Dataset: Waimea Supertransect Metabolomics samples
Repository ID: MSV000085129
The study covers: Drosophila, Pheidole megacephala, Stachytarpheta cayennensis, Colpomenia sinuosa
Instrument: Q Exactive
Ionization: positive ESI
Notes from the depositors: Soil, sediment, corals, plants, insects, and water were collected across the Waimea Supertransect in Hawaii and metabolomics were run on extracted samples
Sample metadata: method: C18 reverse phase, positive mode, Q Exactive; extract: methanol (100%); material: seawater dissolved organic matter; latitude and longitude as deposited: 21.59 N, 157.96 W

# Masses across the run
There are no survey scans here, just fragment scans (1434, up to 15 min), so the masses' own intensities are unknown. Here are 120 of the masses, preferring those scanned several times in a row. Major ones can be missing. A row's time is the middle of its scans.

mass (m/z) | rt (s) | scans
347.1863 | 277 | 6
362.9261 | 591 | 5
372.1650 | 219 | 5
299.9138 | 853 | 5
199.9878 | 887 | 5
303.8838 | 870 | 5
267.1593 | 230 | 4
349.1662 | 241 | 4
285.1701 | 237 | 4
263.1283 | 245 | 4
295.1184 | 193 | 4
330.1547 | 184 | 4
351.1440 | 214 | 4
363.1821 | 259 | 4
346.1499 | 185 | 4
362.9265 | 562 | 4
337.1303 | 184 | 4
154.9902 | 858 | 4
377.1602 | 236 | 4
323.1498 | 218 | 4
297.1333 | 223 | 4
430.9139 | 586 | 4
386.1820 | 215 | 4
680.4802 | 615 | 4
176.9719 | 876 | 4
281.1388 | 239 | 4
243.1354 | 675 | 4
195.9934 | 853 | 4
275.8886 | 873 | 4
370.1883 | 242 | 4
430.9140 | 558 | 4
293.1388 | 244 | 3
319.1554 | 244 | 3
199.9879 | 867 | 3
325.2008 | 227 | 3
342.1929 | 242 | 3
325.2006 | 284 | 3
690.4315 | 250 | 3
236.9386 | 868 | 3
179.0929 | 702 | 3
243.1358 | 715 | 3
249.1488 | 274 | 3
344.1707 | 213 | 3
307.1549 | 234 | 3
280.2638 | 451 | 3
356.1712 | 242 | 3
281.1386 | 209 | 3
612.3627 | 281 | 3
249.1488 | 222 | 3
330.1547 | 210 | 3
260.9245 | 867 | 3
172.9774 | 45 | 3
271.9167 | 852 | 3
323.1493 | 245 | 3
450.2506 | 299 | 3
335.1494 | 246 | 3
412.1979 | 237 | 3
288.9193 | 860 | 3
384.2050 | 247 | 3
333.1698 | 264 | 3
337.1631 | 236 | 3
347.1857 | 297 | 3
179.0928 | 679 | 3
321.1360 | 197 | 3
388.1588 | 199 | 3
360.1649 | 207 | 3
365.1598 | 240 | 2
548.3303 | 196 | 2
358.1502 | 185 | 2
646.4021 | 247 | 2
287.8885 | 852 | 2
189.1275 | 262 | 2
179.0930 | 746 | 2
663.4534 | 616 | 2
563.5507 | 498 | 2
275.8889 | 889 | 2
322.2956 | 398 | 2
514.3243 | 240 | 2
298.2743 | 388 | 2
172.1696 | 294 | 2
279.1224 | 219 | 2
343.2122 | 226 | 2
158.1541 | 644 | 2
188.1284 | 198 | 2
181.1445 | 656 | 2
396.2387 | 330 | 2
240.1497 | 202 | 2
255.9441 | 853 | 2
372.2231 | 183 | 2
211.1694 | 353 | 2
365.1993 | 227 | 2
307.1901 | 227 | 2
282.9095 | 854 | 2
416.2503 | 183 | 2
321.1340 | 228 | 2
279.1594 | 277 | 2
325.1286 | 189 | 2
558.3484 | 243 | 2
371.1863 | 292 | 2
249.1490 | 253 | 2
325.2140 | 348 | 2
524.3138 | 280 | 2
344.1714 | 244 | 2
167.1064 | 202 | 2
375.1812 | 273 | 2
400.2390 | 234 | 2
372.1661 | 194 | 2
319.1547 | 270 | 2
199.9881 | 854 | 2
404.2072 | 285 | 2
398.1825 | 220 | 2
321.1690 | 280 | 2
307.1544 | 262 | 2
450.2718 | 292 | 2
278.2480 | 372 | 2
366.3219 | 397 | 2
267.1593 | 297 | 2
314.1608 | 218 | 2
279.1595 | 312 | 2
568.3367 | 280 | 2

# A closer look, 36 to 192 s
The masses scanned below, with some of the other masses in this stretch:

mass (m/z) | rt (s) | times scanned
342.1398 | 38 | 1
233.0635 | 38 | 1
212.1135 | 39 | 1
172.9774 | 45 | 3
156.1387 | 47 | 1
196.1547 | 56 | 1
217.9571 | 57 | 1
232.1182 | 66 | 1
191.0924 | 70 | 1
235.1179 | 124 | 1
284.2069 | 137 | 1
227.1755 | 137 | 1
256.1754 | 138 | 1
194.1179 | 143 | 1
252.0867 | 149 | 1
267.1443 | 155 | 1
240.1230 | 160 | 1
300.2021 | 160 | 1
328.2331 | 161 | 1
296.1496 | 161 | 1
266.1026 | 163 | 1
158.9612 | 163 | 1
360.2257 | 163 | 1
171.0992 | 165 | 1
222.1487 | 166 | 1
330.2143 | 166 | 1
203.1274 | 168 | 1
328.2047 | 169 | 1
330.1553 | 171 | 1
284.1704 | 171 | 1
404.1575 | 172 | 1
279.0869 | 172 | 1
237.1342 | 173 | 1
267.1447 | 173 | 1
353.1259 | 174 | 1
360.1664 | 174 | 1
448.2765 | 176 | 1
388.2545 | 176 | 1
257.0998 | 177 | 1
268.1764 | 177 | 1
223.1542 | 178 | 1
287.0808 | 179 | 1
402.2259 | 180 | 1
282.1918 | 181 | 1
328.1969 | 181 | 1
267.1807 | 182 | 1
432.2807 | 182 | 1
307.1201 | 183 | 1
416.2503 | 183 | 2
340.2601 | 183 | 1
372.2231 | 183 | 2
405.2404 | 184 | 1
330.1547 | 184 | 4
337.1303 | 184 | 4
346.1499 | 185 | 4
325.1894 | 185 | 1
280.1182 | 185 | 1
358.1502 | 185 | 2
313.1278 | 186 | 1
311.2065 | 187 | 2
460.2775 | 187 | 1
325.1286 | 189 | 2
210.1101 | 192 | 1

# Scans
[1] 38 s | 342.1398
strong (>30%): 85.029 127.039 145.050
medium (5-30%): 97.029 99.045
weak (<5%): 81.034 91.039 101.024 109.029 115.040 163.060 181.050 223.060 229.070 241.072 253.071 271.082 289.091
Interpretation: Assigned ions: 145.050 C6H9O4+, 127.039 C6H7O3+, 97.029 C5H5O2+, 85.029 C4H5O2+. C12H24NO10+; most likely C12H20O10 as [M+NH4]+. No structure assigned.
Ranked candidates for C12H20O10 [M+NH4]+: bis-fructose 2',1:2,1'-dianhydride, OCC1OC2(COC3(CO2)OC(CO)C(O)C3O)C(O)C1O: 0.11; OCC1OC(O)C(O)C(O)C1OC1OC2COC(C2O)C1O: 0.10; OCC1OC2OCC3(OCC(O)C(O)C3O)OC2C(O)C1O: 0.10; OCC1OC2OC3C(OC(CO)C(O)C3O)OC2C(O)C1O: 0.10; OCC1OC2OCC3(OC(CO)C(O)C3O)OC2C(O)C1O: 0.09; something else: 0.50

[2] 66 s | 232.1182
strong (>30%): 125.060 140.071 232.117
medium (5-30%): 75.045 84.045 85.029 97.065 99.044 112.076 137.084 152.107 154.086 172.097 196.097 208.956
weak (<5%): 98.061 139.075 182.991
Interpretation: Fragment formulas: 140.071 C7H10NO2+, 125.060 C7H9O2+. Ion formula C10H18NO5+; adduct and structure open.

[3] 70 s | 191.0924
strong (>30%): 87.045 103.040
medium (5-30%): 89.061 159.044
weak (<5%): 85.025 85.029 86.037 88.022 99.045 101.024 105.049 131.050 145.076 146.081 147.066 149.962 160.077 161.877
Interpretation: Assigned ions: 103.040 C4H7O3+, 99.045 C5H7O2+, 89.061 C4H9O2+, 87.045 C4H7O2+, 85.029 C4H5O2+. Ion formula C8H15O5+; adduct and structure open.
Ranked candidates for C8H14O5 [M+H]+: 2-(1,3-dioxolan-2-ylmethoxymethyl)-1,3-dioxolane, C1COC(COCC2OCCO2)O1: 0.31; 2-[2-[2-(2-hydroxyethoxy)ethenoxy]ethenoxy]ethanol, OCCOC=COC=COCCO: 0.04; something else: 0.65

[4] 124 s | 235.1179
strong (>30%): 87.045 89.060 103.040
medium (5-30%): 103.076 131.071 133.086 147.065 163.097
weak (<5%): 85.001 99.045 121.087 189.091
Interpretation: Assigned ions: 131.071 C6H11O3+, 103.040 C4H7O3+, 89.060 C4H9O2+, 87.045 C4H7O2+. C10H19O6+; most likely C10H18O6 as [M+H]+. No structure assigned.
Ranked candidates: O=C1COCCOCCOCCOCCO1 as [M+H]+ (in silico): 0.12; O=C(CO)OCCOCCOCCOCCO as [M+H-H2O]+: 0.05; something else: 0.83

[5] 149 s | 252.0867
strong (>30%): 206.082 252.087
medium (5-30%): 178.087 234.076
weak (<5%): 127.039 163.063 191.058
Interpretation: C12H14NO5+; most likely C12H13NO5 as [M+H]+. No structure assigned.

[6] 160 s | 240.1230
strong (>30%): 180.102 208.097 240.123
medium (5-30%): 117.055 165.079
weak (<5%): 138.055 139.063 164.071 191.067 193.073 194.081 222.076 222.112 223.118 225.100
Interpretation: Peaks explained: 208.097 C11H14NO3+, 180.102 C10H14NO2+, 164.071 C9H10NO2+, 117.055 C5H9O3+. C12H18NO4+; most likely C12H17NO4 as [M+H]+. No structure assigned.

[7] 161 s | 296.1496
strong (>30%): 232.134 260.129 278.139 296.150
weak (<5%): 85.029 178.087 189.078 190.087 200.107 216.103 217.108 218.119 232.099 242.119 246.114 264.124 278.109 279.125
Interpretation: Peaks explained: 278.139 C15H20NO4+, 260.129 C15H18NO3+, 232.134 C14H18NO2+, 190.087 C11H12NO2+. C15H22NO5+; most likely C15H21NO5 as [M+H]+. No structure assigned.

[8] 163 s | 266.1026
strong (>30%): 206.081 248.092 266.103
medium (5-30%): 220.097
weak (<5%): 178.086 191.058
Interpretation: Fragment formulas: 248.092 C13H14NO4+, 220.097 C12H14NO3+, 206.081 C11H12NO3+. C13H16NO5+; most likely C13H15NO5 as [M+H]+. No structure assigned.

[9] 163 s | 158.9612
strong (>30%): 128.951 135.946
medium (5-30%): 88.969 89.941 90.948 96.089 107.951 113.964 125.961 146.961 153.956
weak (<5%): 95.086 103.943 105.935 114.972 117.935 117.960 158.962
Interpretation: Reads as inorganic or metal-containing ion.

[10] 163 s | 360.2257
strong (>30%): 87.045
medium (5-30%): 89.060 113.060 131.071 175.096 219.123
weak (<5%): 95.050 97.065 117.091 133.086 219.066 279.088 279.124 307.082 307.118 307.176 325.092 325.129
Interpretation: Low-mass fragments fit 89.060 C4H9O2+, 87.045 C4H7O2+. No formula scored well. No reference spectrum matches.

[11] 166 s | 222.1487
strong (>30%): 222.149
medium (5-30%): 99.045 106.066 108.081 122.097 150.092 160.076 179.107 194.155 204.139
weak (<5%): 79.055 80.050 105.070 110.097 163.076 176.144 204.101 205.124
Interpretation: Ion formula C13H20NO2+; adduct and structure open.

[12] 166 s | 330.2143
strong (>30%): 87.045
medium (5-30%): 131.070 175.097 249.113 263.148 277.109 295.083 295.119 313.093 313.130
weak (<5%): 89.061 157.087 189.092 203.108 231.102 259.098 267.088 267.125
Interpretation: Low-mass fragments fit 87.045 C4H7O2+. No formula scored well. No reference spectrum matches.

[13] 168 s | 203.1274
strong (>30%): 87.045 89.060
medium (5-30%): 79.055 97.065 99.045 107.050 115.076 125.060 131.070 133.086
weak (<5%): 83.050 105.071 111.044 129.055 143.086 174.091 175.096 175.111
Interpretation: Ion formula C10H19O4+; adduct and structure open.

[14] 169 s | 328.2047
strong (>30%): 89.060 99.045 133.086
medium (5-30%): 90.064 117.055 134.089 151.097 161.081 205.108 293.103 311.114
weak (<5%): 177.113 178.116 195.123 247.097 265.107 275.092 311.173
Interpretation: [M+H]+ of C14H30O8, probably heptaethylene glycol, OCCOCCOCCOCCOCCOCCOCCO. Class: Organooxygen compounds. What was isolated is the M+1 isotope of that ion.

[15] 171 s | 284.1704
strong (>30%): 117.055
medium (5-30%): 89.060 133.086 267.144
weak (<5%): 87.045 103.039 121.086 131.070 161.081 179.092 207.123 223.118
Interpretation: Precursor loses NH3 to 267.144. Fragments: 267.144 C11H23O7+, 133.086 C6H13O3+, 117.055 C5H9O3+, 89.060 C4H9O2+. [M+NH4]+ of C11H22O7; best candidate, uncertain: COC(=O)COCCOCCOCCOCCO. Class: Carboxylic acids and derivatives.
Ranked candidates for C11H22O7 [M+NH4]+: COC(=O)COCCOCCOCCOCCO: 0.69; something else: 0.31

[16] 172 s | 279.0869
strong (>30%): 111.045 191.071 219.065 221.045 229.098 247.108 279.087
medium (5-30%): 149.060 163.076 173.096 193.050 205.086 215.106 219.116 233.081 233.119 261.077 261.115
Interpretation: Fragments: 219.065 C12H11O4+, 111.045 C6H7O2+. Ion formula C14H15O6+; adduct and structure open.

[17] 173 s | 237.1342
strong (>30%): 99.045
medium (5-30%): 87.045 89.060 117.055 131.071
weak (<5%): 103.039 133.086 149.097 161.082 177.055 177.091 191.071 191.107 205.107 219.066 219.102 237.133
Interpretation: Fragments: 99.045 C5H7O2+, 87.045 C4H7O2+. C10H21O6+; most likely C10H20O6 as [M+H]+. No structure assigned. Class: Carboxylic acids and derivatives.
Ranked candidates for C10H20O6 [M+H]+: methyl 3-[2-[2-(2-hydroxyethoxy)ethoxy]ethoxy]propanoate, COC(=O)CCOCCOCCOCCO: 0.07; COCCOC(=O)CCOCCOCCO (in silico): 0.04; something else: 0.89

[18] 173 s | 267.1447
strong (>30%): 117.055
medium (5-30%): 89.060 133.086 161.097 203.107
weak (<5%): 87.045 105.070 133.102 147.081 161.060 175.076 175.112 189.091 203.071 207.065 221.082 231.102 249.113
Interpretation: Appears at about the same time as scan 15, and together they fit one molecule, C11H22O7, as [M+NH4]+ there and [M+H]+ here. The ion is then C11H23O7+.
Ranked candidates for C11H22O7 [M+H]+: COC(=O)COCCOCCOCCOCCO: 0.06; CC(O)C(=O)OCCOCCOCCOCCO (in silico): 0.04; something else: 0.90

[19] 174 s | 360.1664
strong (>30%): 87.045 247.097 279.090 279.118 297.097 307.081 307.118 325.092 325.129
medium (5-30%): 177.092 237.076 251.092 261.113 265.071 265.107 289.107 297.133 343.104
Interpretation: Assigned ions: 325.129 C16H21O7+, 307.118 C16H19O6+, 297.097 C14H17O7+. C16H26NO8+; most likely C16H22O8 as [M+NH4]+. No structure assigned.

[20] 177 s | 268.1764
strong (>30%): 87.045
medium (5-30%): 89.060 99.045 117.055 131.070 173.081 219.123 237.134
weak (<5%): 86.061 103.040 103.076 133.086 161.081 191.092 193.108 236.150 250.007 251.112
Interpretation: Assigned product ions: 219.123 C10H19O5+, 87.045 C4H7O2+. C11H26NO6+; most likely C11H22O6 as [M+NH4]+. No structure assigned.
Ranked candidates for C11H22O6 [M+NH4]+: methyl 3-[2-[2-(2-methoxyethoxy)ethoxy]ethoxy]propanoate, COCCOCCOCCOCCC(=O)OC: 0.12; something else: 0.88

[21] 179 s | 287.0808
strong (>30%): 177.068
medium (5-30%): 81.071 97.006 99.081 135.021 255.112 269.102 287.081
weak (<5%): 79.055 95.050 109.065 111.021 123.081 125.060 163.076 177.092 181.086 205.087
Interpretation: Assigned product ions: 177.068 C7H14O3P+, 99.081 C6H11O+, 97.006 CH6O3P+, 81.071 C6H9+. [M+H]+ of C9H20O6P2, probably CCC1(COP(C)(=O)OC)COP(C)(=O)OC1. Class: Organooxygen compounds.
Ranked candidates for C9H20O6P2 [M+H]+: CCC1(COP(C)(=O)OC)COP(C)(=O)OC1: 0.74; something else: 0.26

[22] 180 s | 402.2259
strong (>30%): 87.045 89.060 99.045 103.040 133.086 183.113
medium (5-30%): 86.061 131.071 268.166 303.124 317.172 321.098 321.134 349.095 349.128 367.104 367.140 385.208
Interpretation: Low-mass fragments fit 103.040 C4H7O3+, 99.045 C5H7O2+, 89.060 C4H9O2+, 87.045 C4H7O2+, 86.061 C4H8NO+. Commonly read as 89.060 (polyethylene glycol unit), though other structures fit. No formula scored well. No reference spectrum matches.

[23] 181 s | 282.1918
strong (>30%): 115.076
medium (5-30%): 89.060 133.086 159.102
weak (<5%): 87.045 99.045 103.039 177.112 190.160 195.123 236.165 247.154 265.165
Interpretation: Assigned product ions: 133.086 C6H13O3+, 115.076 C6H11O2+, 89.060 C4H9O2+. C12H28NO6+; most likely C12H24O6 as [M+NH4]+. No structure assigned.
Ranked candidates for C12H24O6 [M+NH4]+: 2-[2-[2-(2-hydroxyethoxy)ethoxy]ethoxy]ethyl butanoate, CCCC(=O)OCCOCCOCCOCCO: 0.26; CC(=O)CCOCCOCCOCCOCCO: 0.13; CC(C)C(=O)OCCOCCOCCOCCO: 0.13; something else: 0.48

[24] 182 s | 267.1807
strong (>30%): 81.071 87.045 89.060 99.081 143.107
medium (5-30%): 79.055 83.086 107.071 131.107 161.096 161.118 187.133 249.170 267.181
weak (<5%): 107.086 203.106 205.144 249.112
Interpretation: Peaks explained: 143.107 C8H15O2+, 99.081 C6H11O+. C12H27O6+; most likely C12H26O6 as [M+H]+. No structure assigned. Class: Organooxygen compounds.

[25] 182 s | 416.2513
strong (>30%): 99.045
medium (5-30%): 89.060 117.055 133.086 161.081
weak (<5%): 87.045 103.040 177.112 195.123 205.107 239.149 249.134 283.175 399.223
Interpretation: C17H38NO10+; most likely C17H34O10 as [M+NH4]+. No structure assigned. A better scan would help confirm this.

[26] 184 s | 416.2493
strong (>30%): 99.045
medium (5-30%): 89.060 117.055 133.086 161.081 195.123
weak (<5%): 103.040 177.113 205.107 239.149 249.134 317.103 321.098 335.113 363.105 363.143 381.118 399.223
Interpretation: Assigned ions: 117.055 C5H9O3+, 99.045 C5H7O2+, 89.060 C4H9O2+. C17H38NO10+; most likely C17H34O10 as [M+NH4]+. No structure assigned. Class: Carboxylic acids and derivatives.
Ranked candidates for C17H34O10 [M+NH4]+: O=C(O)CCOCCOCCOCCOCCOCCOCCOCCO: 0.26; O=C(CCOCCOCCOCCOCCOCCOCCO)OCCO (in silico): 0.05; O=C(CCOCCOCCOCCOCCO)OCCOCCOCCO (in silico): 0.03; something else: 0.66

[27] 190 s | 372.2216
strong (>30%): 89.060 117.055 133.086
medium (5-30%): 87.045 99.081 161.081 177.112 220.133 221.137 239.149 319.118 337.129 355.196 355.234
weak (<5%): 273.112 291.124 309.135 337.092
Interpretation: Fragments: 117.055 C5H9O3+, 89.060 C4H9O2+. Tentatively O=C(O)CCOCCOCCOCCOCCOCCOCCO or a related isomer (C15H30O9, [M+NH4]+).
Ranked candidates for C15H30O9 [M+NH4]+: O=C(O)CCOCCOCCOCCOCCOCCOCCO: 0.21; COC(=O)COCCOCCOCCOCCOCCOCCO: 0.09; something else: 0.70

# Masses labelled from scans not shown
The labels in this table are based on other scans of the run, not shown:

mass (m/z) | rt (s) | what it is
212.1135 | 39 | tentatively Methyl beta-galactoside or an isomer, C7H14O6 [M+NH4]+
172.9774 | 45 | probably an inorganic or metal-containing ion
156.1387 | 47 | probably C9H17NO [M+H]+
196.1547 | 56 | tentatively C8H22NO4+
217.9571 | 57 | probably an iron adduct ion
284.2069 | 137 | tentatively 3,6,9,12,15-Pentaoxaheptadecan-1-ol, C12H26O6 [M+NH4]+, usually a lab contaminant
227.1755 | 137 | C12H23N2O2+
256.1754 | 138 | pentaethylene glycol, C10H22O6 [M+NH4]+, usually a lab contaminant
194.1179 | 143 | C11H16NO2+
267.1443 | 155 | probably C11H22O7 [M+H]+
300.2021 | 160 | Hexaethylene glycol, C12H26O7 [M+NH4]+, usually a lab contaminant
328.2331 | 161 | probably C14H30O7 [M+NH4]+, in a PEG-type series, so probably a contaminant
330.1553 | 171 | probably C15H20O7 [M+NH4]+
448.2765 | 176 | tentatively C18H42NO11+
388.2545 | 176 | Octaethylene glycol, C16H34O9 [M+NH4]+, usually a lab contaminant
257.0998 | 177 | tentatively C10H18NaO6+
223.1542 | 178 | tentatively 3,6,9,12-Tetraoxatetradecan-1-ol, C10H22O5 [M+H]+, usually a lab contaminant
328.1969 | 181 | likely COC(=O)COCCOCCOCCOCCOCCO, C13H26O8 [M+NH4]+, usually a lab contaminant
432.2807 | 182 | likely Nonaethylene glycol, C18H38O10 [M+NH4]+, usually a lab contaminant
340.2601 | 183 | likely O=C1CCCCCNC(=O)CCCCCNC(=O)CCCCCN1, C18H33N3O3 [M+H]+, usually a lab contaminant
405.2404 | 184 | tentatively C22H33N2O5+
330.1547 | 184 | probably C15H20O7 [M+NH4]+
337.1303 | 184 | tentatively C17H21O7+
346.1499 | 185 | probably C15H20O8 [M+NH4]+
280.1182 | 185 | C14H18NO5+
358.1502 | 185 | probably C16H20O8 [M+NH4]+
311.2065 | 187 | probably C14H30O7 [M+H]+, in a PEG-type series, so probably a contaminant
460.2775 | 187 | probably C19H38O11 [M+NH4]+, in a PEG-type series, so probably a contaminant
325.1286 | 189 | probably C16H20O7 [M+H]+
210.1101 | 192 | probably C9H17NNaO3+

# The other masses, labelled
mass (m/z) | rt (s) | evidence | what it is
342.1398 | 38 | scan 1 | probably C12H20O10 [M+NH4]+
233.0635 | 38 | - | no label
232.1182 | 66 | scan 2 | C10H18NO5+
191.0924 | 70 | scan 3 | C8H15O5+
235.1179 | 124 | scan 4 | probably C10H18O6 [M+H]+
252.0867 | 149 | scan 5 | probably C12H13NO5 [M+H]+
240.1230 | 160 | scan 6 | probably C12H17NO4 [M+H]+
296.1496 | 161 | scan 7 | probably C15H21NO5 [M+H]+
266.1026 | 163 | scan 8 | probably C13H15NO5 [M+H]+
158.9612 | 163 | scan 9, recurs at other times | probably an inorganic or metal-containing ion (perhaps background, or a peak's tail)
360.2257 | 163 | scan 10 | no label
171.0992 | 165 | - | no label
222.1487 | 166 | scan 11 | C13H20NO2+
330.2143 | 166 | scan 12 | no label
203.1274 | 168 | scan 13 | C10H19O4+
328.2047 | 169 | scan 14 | perhaps an isotope peak of C14H31O8+
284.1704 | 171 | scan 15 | tentatively COC(=O)COCCOCCOCCOCCO, C11H22O7 [M+NH4]+, usually a lab contaminant
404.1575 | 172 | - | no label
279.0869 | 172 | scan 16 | C14H15O6+
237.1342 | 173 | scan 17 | probably C10H20O6 [M+H]+
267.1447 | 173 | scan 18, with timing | probably [M+H]+ of the molecule that gives 284.1704 (tentatively COC(=O)COCCOCCOCCOCCO), usually a lab contaminant
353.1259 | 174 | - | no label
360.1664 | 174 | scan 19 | probably C16H22O8 [M+NH4]+
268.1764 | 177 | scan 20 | probably C11H22O6 [M+NH4]+
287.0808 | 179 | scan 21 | likely CCC1(COP(C)(=O)OC)COP(C)(=O)OC1, C9H20O6P2 [M+H]+, usually a lab contaminant
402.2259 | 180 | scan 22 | no label
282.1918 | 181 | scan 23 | probably C12H24O6 [M+NH4]+
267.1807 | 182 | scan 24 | probably C12H26O6 [M+H]+, in a PEG-type series, so probably a contaminant
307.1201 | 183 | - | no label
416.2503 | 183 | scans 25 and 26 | probably C17H34O10 [M+NH4]+, in a PEG-type series, so probably a contaminant
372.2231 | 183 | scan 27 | tentatively O=C(O)CCOCCOCCOCCOCCOCCOCCO or an isomer, C15H30O9 [M+NH4]+, usually a lab contaminant
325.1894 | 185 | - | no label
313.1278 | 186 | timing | probably [M+H]+ of the molecule that gives 330.1547 (C15H20O7)

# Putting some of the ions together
- At 171 s, 2 masses probably come from one molecule, tentatively COC(=O)COCCOCCOCCOCCO (C11H22O7), usually a lab contaminant: 284.1704 [M+NH4]+ and 267.1447 [M+H]+.
- At 184 s, 2 masses probably come from one molecule, C15H20O7: 330.1547 [M+NH4]+ and 313.1278 [M+H]+.